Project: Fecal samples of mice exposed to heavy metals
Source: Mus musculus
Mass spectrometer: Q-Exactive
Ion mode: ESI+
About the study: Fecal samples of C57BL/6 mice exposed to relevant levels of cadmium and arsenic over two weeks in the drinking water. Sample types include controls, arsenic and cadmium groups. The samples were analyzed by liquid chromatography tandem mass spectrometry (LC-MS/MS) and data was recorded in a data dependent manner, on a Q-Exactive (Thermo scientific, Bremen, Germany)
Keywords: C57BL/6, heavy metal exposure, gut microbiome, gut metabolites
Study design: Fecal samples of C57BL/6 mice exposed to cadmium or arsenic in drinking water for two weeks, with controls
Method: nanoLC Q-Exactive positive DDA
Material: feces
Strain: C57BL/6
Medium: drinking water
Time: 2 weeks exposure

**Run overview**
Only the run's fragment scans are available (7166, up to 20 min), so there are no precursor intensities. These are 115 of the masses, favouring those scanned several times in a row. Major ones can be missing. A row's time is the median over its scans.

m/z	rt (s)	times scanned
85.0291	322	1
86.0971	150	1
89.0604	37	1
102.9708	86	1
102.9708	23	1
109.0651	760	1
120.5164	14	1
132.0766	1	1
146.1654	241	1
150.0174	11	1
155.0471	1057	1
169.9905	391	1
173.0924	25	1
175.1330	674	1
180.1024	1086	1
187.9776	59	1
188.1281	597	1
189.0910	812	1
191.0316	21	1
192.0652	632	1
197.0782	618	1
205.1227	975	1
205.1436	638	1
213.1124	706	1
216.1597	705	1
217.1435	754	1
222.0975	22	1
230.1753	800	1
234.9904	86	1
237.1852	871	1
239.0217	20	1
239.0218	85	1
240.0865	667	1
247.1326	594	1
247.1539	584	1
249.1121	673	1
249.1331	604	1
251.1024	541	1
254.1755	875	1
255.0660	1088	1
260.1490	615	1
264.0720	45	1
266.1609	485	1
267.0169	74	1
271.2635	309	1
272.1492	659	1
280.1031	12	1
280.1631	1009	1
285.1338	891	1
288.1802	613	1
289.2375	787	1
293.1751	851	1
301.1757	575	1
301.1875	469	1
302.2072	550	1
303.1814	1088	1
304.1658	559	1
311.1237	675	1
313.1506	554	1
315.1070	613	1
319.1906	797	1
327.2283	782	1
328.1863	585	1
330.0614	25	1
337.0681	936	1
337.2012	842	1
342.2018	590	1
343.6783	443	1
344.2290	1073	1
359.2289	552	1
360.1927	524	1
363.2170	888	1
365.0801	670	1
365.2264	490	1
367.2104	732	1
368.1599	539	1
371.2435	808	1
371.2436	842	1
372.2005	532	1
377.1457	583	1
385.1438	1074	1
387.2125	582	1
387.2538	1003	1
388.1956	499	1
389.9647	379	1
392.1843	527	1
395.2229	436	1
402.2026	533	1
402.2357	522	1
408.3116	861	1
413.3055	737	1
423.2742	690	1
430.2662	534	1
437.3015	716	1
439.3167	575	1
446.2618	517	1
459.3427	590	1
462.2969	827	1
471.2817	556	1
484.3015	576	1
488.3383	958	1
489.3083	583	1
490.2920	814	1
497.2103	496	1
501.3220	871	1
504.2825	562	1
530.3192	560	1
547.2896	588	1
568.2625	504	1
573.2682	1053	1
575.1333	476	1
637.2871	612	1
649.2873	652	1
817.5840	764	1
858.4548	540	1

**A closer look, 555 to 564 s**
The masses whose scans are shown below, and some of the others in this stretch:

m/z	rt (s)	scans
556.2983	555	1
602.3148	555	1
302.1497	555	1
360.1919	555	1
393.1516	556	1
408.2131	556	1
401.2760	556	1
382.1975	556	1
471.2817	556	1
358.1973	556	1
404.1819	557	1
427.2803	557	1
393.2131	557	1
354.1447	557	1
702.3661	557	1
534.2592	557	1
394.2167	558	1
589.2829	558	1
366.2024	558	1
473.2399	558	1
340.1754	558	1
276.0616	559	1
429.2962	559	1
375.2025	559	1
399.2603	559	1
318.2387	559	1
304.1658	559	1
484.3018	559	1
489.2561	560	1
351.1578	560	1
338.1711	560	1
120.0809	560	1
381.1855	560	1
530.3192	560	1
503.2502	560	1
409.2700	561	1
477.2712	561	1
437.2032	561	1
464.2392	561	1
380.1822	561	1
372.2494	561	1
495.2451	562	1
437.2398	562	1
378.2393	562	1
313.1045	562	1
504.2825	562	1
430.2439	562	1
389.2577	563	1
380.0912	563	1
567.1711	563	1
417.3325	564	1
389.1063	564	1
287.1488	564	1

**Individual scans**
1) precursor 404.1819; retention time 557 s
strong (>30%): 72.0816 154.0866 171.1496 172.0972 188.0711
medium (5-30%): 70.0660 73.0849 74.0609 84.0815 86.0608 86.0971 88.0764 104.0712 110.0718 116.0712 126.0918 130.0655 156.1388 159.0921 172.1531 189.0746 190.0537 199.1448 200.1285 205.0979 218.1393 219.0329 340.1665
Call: Ion C20H26N3O6+, likely [M+H]+ of C20H25N3O6; structure open. Estimated probability 0.75.
Peak assignments: 340.1665 C19H22N3O3+ (loss of CH2O2 + H2O); 218.1393 C10H20NO4+; 205.0979 C11H13N2O2+; 200.1285 C10H18NO3+; 199.1448 C10H19N2O2+; 188.0711 C11H10NO2+; 172.0972 C8H14NO3+; 171.1496 C9H19N2O+; 159.0921 C10H11N2+; 156.1388 C9H18NO+; 154.0866 C8H12NO2+; 130.0655 C9H8N+; 126.0918 C7H12NO+; 116.0712 C5H10NO2+; 110.0718 C5H8N3+; 104.0712 C4H10NO2+; 88.0764 C4H10NO+; 86.0971 C5H12N+; 86.0608 C4H8NO+; 84.0815 C5H10N+; 74.0609 C3H8NO+; 72.0816 C4H10N+; 70.0660 C4H8N+
Possible structures for C20H25N3O6 [M+H]+ (probability): CC(C)C(NC(=O)CCC(=O)O)C(=O)NC(Cc1c[nH]c2ccccc12)C(=O)O (in silico): 13%; none of these: 87%

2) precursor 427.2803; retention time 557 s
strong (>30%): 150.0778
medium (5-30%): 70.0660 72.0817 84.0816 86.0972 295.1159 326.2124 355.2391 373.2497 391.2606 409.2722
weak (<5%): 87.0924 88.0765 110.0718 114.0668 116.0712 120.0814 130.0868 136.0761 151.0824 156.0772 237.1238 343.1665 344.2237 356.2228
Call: Ion formula probably C22H39N2O6+. A better scan would help confirm this.

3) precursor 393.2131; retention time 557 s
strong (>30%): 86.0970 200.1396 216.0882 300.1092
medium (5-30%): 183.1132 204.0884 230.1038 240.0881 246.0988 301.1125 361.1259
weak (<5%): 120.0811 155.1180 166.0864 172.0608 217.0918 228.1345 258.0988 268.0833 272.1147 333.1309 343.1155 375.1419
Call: Ion formula C19H29N4O5+; adduct and structure open. Estimated probability 0.95. Class: Polypeptides.
Peak assignments: 240.0881 C11H14NO5+; 230.1038 C10H16NO5+; 216.0882 C9H14NO5+; 204.0884 C8H14NO5+; 200.1396 C9H18N3O2+; 183.1132 C9H15N2O2+; 155.1180 C8H15N2O+; 86.0970 C5H12N+

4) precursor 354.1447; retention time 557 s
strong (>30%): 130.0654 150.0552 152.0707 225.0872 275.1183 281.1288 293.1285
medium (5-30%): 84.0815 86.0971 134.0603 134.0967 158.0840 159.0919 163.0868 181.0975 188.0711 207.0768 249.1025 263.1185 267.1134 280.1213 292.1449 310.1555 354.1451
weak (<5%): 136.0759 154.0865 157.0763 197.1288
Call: Ion C19H20N3O4+, likely [M+H]+ of C19H19N3O4; structure open. Estimated probability 0.86.
Peak assignments: 354.1451 C19H20N3O4+ precursor; 310.1555 C18H20N3O2+ (loss of CO2); 293.1285 C18H17N2O2+ (loss of CH3NO2); 292.1449 C18H18N3O+ (loss of CH2O3); 281.1288 C17H17N2O2+ (loss of C2H3NO2); 275.1183 C18H15N2O+ (loss of CH5NO3); 267.1134 C16H15N2O2+ (loss of C3H5NO2); 263.1185 C17H15N2O+ (loss of C2H5NO3); 249.1025 C16H13N2O+; 225.0872 C10H13N2O4+; 207.0768 C10H11N2O3+; 188.0711 C11H10NO2+; 181.0975 C9H13N2O2+; 163.0868 C9H11N2O+; 159.0919 C10H11N2+; 154.0865 C8H12NO2+; 152.0707 C8H10NO2+; 150.0552 C8H8NO2+; 136.0759 C8H10NO+; 134.0967 C9H12N+; 134.0603 C8H8NO+; 130.0654 C9H8N+; 86.0971 C5H12N+; 84.0815 C5H10N+
Possible structures for C19H19N3O4 [M+H]+ (probability): Cc1ncc(CO)c(C2NC(C(=O)O)Cc3c2[nH]c2ccccc32)c1O: 46%; Cc1ncc(CO)c(C=NC(Cc2c[nH]c3ccccc23)C(=O)O)c1O: 9%; O=C(O)C1=CC(=CC=NC(Cc2c[nH]c3ccccc23)C(=O)O)CCN1: 3%; none of these: 42%

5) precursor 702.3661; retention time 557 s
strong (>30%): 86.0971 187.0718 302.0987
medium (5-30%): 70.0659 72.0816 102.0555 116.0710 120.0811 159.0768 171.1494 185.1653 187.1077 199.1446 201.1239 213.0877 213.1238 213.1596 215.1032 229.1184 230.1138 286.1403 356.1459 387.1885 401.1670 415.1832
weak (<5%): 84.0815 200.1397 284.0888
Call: By mass alone: 159.0768 C6H11N2O3+, 120.0811 C8H10N+, 116.0710 C5H10NO2+, 102.0555 C4H8NO2+, 86.0971 C5H12N+, 72.0816 C4H10N+, 70.0659 C4H8N+. Possible markers: 86.0971 (leucine or isoleucine immonium), 70.0659 (proline immonium).

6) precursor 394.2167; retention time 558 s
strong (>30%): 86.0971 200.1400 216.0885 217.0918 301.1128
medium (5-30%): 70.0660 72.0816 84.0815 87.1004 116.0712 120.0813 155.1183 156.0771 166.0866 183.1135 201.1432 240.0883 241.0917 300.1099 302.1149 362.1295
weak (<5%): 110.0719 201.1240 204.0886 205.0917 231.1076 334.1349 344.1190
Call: Ion formula probably C19H29N4O5+. The selected precursor is its M+1 isotope peak.

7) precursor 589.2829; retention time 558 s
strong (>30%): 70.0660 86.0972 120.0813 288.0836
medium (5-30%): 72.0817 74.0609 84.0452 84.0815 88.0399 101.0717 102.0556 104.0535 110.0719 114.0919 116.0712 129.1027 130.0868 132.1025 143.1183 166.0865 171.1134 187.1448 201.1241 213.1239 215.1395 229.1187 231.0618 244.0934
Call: Ion formula probably C24H41N6O11+. This spectrum alone may not be enough to confirm it. Estimated probability 0.55.
Peak assignments: 244.0934 C9H14N3O5+; 231.0618 C8H11N2O6+; 229.1187 C10H17N2O4+; 215.1395 C10H19N2O3+; 213.1239 C10H17N2O3+; 201.1241 C9H17N2O3+; 187.1448 C9H19N2O2+; 171.1134 C8H15N2O2+; 166.0865 C9H12NO2+; 143.1183 C7H15N2O+; 132.1025 C6H14NO2+; 130.0868 C6H12NO2+; 129.1027 C6H13N2O+; 120.0813 C8H10N+; 116.0712 C5H10NO2+; 114.0919 C6H12NO+; 110.0719 C5H8N3+; 102.0556 C4H8NO2+; 101.0717 C4H9N2O+; 88.0399 C3H6NO2+; 86.0972 C5H12N+; 84.0815 C5H10N+; 84.0452 C4H6NO+; 74.0609 C3H8NO+; 72.0817 C4H10N+; 70.0660 C4H8N+

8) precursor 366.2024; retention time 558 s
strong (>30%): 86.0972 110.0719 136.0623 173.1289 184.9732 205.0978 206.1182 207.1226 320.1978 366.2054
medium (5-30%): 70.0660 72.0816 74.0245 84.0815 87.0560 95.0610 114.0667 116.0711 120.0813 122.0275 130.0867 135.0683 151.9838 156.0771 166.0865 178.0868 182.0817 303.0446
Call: Ion C18H28N3O5+, likely [M+H]+ of C18H27N3O5; structure open. Estimated probability 0.76.
Peak assignments: 366.2054 C18H28N3O5+ precursor; 320.1978 C17H26N3O3+ (loss of CH2O2); 206.1182 C12H16NO2+; 205.0978 C11H13N2O2+; 182.0817 C9H12NO3+; 178.0868 C10H12NO2+; 173.1289 C8H17N2O2+; 166.0865 C9H12NO2+; 156.0771 C6H10N3O2+; 135.0683 C8H9NO+•; 130.0867 C6H12NO2+; 120.0813 C8H10N+; 116.0711 C5H10NO2+; 114.0667 C4H8N3O+; 110.0719 C5H8N3+; 95.0610 C5H7N2+; 87.0560 C3H7N2O+; 86.0972 C5H12N+; 84.0815 C5H10N+; 74.0245 C2H4NO2+; 72.0816 C4H10N+; 70.0660 C4H8N+

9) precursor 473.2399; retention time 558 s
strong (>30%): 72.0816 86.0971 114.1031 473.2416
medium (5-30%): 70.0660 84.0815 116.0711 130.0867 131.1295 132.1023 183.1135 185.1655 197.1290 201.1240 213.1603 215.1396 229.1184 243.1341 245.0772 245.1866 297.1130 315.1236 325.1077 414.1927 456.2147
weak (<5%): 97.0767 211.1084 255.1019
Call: Ion C24H33N4O6+, likely [M+H]+ of C24H32N4O6; structure open. A better scan would help confirm this. Estimated probability 0.83.
Peak assignments: 473.2416 C24H33N4O6+ precursor; 456.2147 C24H30N3O6+ (loss of NH3); 414.1927 C23H28NO6+ (loss of CH5N3); 325.1077 C19H17O5+; 315.1236 C18H19O5+; 297.1130 C18H17O4+; 255.1019 C16H15O3+; 245.1866 C12H25N2O3+; 245.0772 C9H13N2O6+; 243.1341 C11H19N2O4+; 229.1184 C10H17N2O4+; 215.1396 C10H19N2O3+; 213.1603 C11H21N2O2+; 211.1084 C10H15N2O3+; 201.1240 C9H17N2O3+; 197.1290 C10H17N2O2+; 185.1655 C10H21N2O+; 183.1135 C9H15N2O2+; 132.1023 C6H14NO2+; 131.1295 C5H15N4+; 130.0867 C6H12NO2+; 116.0711 C5H10NO2+; 114.1031 C5H12N3+; 97.0767 C5H9N2+; 86.0971 C5H12N+; 84.0815 C5H10N+; 72.0816 C4H10N+; 70.0660 C4H8N+

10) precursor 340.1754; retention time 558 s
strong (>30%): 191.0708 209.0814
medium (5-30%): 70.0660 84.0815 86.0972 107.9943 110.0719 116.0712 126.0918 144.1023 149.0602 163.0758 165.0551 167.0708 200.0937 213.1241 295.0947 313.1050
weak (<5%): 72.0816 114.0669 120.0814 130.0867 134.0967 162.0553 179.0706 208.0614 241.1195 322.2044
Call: Ion C17H26NO6+, likely [M+H]+ of C17H25NO6; structure open. Estimated probability 0.87.
Peak assignments: 209.0814 C11H13O4+; 200.0937 C9H14NO4+; 191.0708 C11H11O3+; 179.0706 C10H11O3+; 167.0708 C9H11O3+; 165.0551 C9H9O3+; 163.0758 C10H11O2+; 162.0553 C9H8NO2+; 149.0602 C9H9O2+; 144.1023 C7H14NO2+; 134.0967 C9H12N+; 126.0918 C7H12NO+; 120.0814 C8H10N+; 116.0712 C5H10NO2+; 86.0972 C5H12N+; 84.0815 C5H10N+; 72.0816 C4H10N+; 70.0660 C4H8N+

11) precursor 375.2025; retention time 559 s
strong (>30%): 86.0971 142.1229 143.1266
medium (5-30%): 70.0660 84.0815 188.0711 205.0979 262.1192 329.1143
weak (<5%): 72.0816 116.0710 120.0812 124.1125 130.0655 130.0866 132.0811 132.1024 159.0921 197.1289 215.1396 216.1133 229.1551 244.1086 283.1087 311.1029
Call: Ion formula probably C19H27N4O4+. Another ion of the same compound would help confirm this. Estimated probability 0.88.
Peak assignments: 262.1192 C13H16N3O3+; 205.0979 C11H13N2O2+; 188.0711 C11H10NO2+; 159.0921 C10H11N2+; 142.1229 C8H16NO+; 120.0812 C8H10N+; 116.0710 C5H10NO2+; 86.0971 C5H12N+; 84.0815 C5H10N+; 72.0816 C4H10N+; 70.0660 C4H8N+

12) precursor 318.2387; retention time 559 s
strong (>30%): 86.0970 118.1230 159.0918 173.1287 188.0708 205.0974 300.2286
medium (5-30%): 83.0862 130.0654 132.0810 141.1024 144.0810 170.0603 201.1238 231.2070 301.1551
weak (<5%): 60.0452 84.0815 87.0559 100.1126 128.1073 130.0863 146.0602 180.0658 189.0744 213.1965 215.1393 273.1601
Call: Ion C15H32N3O4+, likely [M+H]+ of C15H31N3O4; structure open. Estimated probability 0.85.
Peak assignments: 300.2286 C15H30N3O3+ (loss of H2O); 231.2070 C12H27N2O2+ (loss of C3H5NO2); 215.1393 C10H19N2O3+; 213.1965 C12H25N2O+; 201.1238 C9H17N2O3+; 173.1287 C8H17N2O2+; 159.0918 C10H11N2+; 144.0810 C10H10N+; 141.1024 C7H13N2O+; 132.0810 C9H10N+; 130.0654 C9H8N+; 118.1230 C6H16NO+; 86.0970 C5H12N+; 83.0862 C6H11+

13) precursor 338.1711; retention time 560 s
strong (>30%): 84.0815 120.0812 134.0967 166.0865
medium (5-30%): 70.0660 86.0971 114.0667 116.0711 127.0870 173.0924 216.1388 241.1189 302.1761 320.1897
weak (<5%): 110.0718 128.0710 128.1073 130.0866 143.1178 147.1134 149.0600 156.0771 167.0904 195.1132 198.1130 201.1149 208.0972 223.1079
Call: Ion C16H24N3O5+, likely [M+H]+ of C16H23N3O5; structure open. Estimated probability 0.87.
Peak assignments: 241.1189 C11H17N2O4+ (loss of C5H7NO); 216.1388 C14H18NO+; 208.0972 C11H14NO3+; 195.1132 C10H15N2O2+; 173.0924 C7H13N2O3+; 166.0865 C9H12NO2+; 156.0771 C6H10N3O2+; 134.0967 C9H12N+; 130.0866 C6H12NO2+; 128.0710 C6H10NO2+; 127.0870 C6H11N2O+; 120.0812 C8H10N+; 116.0711 C5H10NO2+; 114.0667 C4H8N3O+; 110.0718 C5H8N3+; 86.0971 C5H12N+; 84.0815 C5H10N+; 70.0660 C4H8N+

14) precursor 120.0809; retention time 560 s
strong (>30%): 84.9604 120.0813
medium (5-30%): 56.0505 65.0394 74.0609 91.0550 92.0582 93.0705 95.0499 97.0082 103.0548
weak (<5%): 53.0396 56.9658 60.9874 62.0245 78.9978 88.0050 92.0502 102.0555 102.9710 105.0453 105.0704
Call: Ion formula C8H10N+; adduct and structure open. Possibly formed in the source.

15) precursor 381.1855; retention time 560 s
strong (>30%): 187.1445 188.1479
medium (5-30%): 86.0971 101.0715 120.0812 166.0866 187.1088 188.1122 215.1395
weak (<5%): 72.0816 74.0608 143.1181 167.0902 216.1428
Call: Ion formula probably C18H26N3O6+. The selected precursor is its M+1 isotope peak. Estimated probability 0.71.

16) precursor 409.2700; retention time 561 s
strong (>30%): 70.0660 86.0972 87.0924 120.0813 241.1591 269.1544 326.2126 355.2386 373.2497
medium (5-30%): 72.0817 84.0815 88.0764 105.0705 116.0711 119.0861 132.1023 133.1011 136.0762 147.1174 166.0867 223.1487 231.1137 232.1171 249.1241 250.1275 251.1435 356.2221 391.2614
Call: Ion C22H37N2O5+, likely [M+H]+ of C22H36N2O5; structure open. A better scan would help confirm this. Estimated probability 0.74.
Peak assignments: 391.2614 C22H35N2O4+ (loss of H2O); 373.2497 C22H33N2O3+ (loss of 2 H2O); 356.2221 C22H30NO3+ (loss of 2 H2O + NH3); 355.2386 C22H31N2O2+ (loss of 3 H2O); 326.2126 C21H28NO2+; 249.1241 C13H17N2O3+; 223.1487 C17H19+; 166.0867 C9H12NO2+; 147.1174 C11H15+; 136.0762 C8H10NO+; 133.1011 C10H13+; 132.1023 C6H14NO2+; 120.0813 C8H10N+; 119.0861 C9H11+; 116.0711 C5H10NO2+; 105.0705 C8H9+; 88.0764 C4H10NO+; 87.0924 C4H11N2+; 86.0972 C5H12N+; 84.0815 C5H10N+; 72.0817 C4H10N+; 70.0660 C4H8N+

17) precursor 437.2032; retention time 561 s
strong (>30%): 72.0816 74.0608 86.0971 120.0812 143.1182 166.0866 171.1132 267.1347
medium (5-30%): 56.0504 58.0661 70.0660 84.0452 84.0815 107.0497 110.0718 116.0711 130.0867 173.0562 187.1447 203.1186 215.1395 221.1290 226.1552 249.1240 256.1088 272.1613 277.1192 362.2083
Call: Ion formula probably C20H29N4O7+. Another ion of the same compound would help confirm this. Estimated probability 0.78.
Peak assignments: 362.2083 C19H28N3O4+ (loss of CHNO3); 277.1192 C14H17N2O4+; 272.1613 C12H22N3O4+; 267.1347 C13H19N2O4+; 256.1088 C14H14N3O2+; 249.1240 C13H17N2O3+; 226.1552 C11H20N3O2+; 221.1290 C12H17N2O2+; 215.1395 C10H19N2O3+; 203.1186 C12H15N2O+; 187.1447 C9H19N2O2+; 173.0562 C6H9N2O4+; 171.1132 C8H15N2O2+; 166.0866 C9H12NO2+; 143.1182 C7H15N2O+; 130.0867 C6H12NO2+; 120.0812 C8H10N+; 116.0711 C5H10NO2+; 110.0718 C5H8N3+; 107.0497 C7H7O+; 86.0971 C5H12N+; 84.0815 C5H10N+; 84.0452 C4H6NO+; 74.0608 C3H8NO+; 72.0816 C4H10N+; 70.0660 C4H8N+; 58.0661 C3H8N+; 56.0504 C3H6N+

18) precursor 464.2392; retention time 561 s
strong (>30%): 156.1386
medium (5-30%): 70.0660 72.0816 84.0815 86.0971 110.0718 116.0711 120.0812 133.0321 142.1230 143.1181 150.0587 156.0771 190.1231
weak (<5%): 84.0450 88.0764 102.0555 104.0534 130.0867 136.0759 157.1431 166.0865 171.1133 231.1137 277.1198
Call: By mass alone: 156.0771 C6H10N3O2+, 120.0812 C8H10N+, 116.0711 C5H10NO2+, 110.0718 C5H8N3+, 86.0971 C5H12N+, 84.0815 C5H10N+, 72.0816 C4H10N+, 70.0660 C4H8N+. Possible markers: 86.0971 (leucine or isoleucine immonium).

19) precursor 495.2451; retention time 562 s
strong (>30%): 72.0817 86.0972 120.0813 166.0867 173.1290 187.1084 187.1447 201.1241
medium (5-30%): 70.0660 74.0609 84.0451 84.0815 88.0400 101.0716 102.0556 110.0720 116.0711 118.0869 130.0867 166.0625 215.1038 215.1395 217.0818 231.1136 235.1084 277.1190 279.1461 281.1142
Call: Ion C23H35N4O8+, likely [M+H]+ of C23H34N4O8; structure open. Estimated probability 0.97.
Peak assignments: 281.1142 C13H17N2O5+; 277.1190 C14H17N2O4+; 235.1084 C12H15N2O3+; 231.1136 C13H15N2O2+; 217.0818 C8H13N2O5+; 215.1395 C10H19N2O3+; 215.1038 C9H15N2O4+; 201.1241 C9H17N2O3+; 187.1447 C9H19N2O2+; 187.1084 C8H15N2O3+; 173.1290 C8H17N2O2+; 166.0867 C9H12NO2+; 166.0625 C7H8N3O2+; 130.0867 C6H12NO2+; 120.0813 C8H10N+; 118.0869 C5H12NO2+; 116.0711 C5H10NO2+; 110.0720 C5H8N3+; 102.0556 C4H8NO2+; 101.0716 C4H9N2O+; 88.0400 C3H6NO2+; 86.0972 C5H12N+; 84.0815 C5H10N+; 84.0451 C4H6NO+; 74.0609 C3H8NO+; 72.0817 C4H10N+; 70.0660 C4H8N+

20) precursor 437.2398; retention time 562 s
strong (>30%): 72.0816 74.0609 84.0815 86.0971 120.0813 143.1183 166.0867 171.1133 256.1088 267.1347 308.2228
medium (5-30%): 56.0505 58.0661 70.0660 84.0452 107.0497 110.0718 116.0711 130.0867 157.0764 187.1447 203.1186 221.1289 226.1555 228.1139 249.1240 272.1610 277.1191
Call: Ion C21H33N4O6+, likely [M+H]+ of C21H32N4O6; structure open. Estimated probability 0.95. Class: Polypeptides.
Peak assignments: 308.2228 C18H30NO3+; 277.1191 C14H17N2O4+; 272.1610 C12H22N3O4+; 267.1347 C13H19N2O4+; 249.1240 C13H17N2O3+; 228.1139 C13H14N3O+; 226.1555 C11H20N3O2+; 221.1289 C12H17N2O2+; 203.1186 C12H15N2O+; 187.1447 C9H19N2O2+; 171.1133 C8H15N2O2+; 166.0867 C9H12NO2+; 157.0764 C10H9N2+; 143.1183 C7H15N2O+; 130.0867 C6H12NO2+; 120.0813 C8H10N+; 116.0711 C5H10NO2+; 110.0718 C5H8N3+; 107.0497 C7H7O+; 86.0971 C5H12N+; 84.0815 C5H10N+; 84.0452 C4H6NO+; 74.0609 C3H8NO+; 72.0816 C4H10N+; 70.0660 C4H8N+; 58.0661 C3H8N+; 56.0505 C3H6N+
Possible structures for C21H32N4O6 [M+H]+ (probability): CC(C)CC(NC(=O)CN)C(=O)NC(C(=O)NC(Cc1ccccc1)C(=O)O)C(C)O (in silico): 13%; none of these: 87%

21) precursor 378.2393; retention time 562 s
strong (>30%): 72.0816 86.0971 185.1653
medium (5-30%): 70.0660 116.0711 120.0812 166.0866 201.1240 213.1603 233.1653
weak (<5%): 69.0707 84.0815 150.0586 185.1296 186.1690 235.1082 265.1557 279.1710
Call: Ion C20H32N3O4+, likely [M+H]+ of C20H31N3O4; structure open. Estimated probability 0.98. Class: Polypeptides.
Peak assignments: 233.1653 C14H21N2O+; 213.1603 C11H21N2O2+; 201.1240 C9H17N2O3+; 185.1653 C10H21N2O+; 185.1296 C9H17N2O2+; 166.0866 C9H12NO2+; 120.0812 C8H10N+; 116.0711 C5H10NO2+; 86.0971 C5H12N+; 72.0816 C4H10N+; 70.0660 C4H8N+
Possible structures for C20H31N3O4 [M+H]+ (probability): Val-Leu-Phe, CC(C)CC(NC(=O)C(N)C(C)C)C(=O)NC(Cc1ccccc1)C(=O)O: 19%; Val-Ile-Phe, CCC(C)C(NC(=O)C(N)C(C)C)C(=O)NC(Cc1ccccc1)C(=O)O: 8%; none of these: 73%

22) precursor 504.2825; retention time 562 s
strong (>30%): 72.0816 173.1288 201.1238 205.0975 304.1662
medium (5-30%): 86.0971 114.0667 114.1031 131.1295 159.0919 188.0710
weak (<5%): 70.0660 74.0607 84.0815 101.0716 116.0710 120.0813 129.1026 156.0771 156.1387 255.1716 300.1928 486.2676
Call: Ion C25H38N5O6+, likely [M+H]+ of C25H37N5O6; structure open. Estimated probability 0.98. Class: Polypeptides.
Peak assignments: 304.1662 C16H22N3O3+; 205.0975 C11H13N2O2+; 201.1238 C9H17N2O3+; 188.0710 C11H10NO2+; 173.1288 C8H17N2O2+; 159.0919 C10H11N2+; 131.1295 C5H15N4+; 120.0813 C8H10N+; 114.1031 C5H12N3+; 114.0667 C4H8N3O+; 86.0971 C5H12N+; 72.0816 C4H10N+; 70.0660 C4H8N+
Possible structures for C25H37N5O6 [M+H]+ (probability): CC(C)C(NC(=O)C(N)C(C)O)C(=O)NC(C(=O)NC(Cc1c[nH]c2ccccc12)C(=O)O)C(C)C (in silico): 9%; CC(C)CC(NC(=O)C(N)CO)C(=O)NC(C(=O)NC(Cc1c[nH]c2ccccc12)C(=O)O)C(C)C (in silico): 3%; none of these: 88%

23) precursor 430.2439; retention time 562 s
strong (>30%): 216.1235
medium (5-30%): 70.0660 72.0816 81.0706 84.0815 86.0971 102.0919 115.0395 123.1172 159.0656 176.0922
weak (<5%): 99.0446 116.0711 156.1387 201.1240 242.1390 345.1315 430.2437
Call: Likely COC(=O)CCC(=O)OCCN1C(C)(C)CC(OC(=O)CCC(=O)OC)CC1(C)C (C21H35NO8, [M+H]+). Estimated probability 0.75.
Peak assignments: 430.2437 C21H36NO8+ precursor; 242.1390 C12H20NO4+; 216.1235 C10H18NO4+; 176.0922 C7H14NO4+; 159.0656 C7H11O4+ (piece *CCOC(=O)CCC(=O)OC); 123.1172 C9H15+; 115.0395 C5H7O3+ (piece *C(=O)CCC(=O)OC); 102.0919 C5H12NO+; 86.0971 C5H12N+; 84.0815 C5H10N+ tetrahydropyridinium (piperidine type); 81.0706 C6H9+; 72.0816 C4H10N+; 70.0660 C4H8N+
Possible structures for C21H35NO8 [M+H]+ (probability): COC(=O)CCC(=O)OCCN1C(C)(C)CC(OC(=O)CCC(=O)OC)CC1(C)C: 75%; none of these: 25%

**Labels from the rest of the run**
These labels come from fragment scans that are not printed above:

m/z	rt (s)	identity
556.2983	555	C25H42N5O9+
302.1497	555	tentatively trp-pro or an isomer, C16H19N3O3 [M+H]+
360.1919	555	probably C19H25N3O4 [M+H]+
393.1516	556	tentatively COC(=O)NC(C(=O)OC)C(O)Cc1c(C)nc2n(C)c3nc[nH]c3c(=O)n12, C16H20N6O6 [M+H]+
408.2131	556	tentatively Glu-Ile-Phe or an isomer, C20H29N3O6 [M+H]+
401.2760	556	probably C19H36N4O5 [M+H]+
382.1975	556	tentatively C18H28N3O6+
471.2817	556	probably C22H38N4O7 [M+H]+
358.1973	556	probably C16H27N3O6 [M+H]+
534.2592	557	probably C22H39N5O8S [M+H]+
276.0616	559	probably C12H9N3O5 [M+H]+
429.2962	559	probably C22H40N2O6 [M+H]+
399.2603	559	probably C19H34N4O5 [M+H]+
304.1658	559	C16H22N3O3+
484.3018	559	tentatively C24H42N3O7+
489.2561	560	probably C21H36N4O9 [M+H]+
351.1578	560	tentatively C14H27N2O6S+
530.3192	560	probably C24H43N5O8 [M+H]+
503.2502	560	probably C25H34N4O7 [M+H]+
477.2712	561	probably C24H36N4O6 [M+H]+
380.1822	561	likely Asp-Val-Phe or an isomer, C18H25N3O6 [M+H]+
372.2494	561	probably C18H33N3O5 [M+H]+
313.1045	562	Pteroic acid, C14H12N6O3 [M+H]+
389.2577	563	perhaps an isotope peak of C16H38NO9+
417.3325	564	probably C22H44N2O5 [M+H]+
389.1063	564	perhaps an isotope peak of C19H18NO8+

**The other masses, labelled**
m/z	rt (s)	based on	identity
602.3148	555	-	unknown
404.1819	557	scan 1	probably C20H25N3O6 [M+H]+
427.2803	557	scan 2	tentatively C22H39N2O6+
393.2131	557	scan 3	C19H29N4O5+
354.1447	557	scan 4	probably C19H19N3O4 [M+H]+
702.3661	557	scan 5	unknown
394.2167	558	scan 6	perhaps an isotope peak of C19H29N4O5+
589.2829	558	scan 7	tentatively C24H41N6O11+
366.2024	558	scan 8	probably C18H27N3O5 [M+H]+
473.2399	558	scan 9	probably C24H32N4O6 [M+H]+
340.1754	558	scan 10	probably C17H25NO6 [M+H]+
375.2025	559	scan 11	tentatively C19H27N4O4+
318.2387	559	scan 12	probably C15H31N3O4 [M+H]+
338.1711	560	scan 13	probably C16H23N3O5 [M+H]+
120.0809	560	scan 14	probably C8H10N+
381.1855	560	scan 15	perhaps an isotope peak of C18H26N3O6+
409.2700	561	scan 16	probably C22H36N2O5 [M+H]+
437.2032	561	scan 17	tentatively C20H29N4O7+
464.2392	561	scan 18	unknown
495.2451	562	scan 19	probably C23H34N4O8 [M+H]+
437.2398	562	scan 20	probably C21H32N4O6 [M+H]+
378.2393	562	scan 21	probably C20H31N3O4 [M+H]+
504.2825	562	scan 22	probably C25H37N5O6 [M+H]+
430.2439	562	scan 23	likely COC(=O)CCC(=O)OCCN1C(C)(C)CC(OC(=O)CCC(=O)OC)CC1(C)C, C21H35NO8 [M+H]+, usually a lab contaminant
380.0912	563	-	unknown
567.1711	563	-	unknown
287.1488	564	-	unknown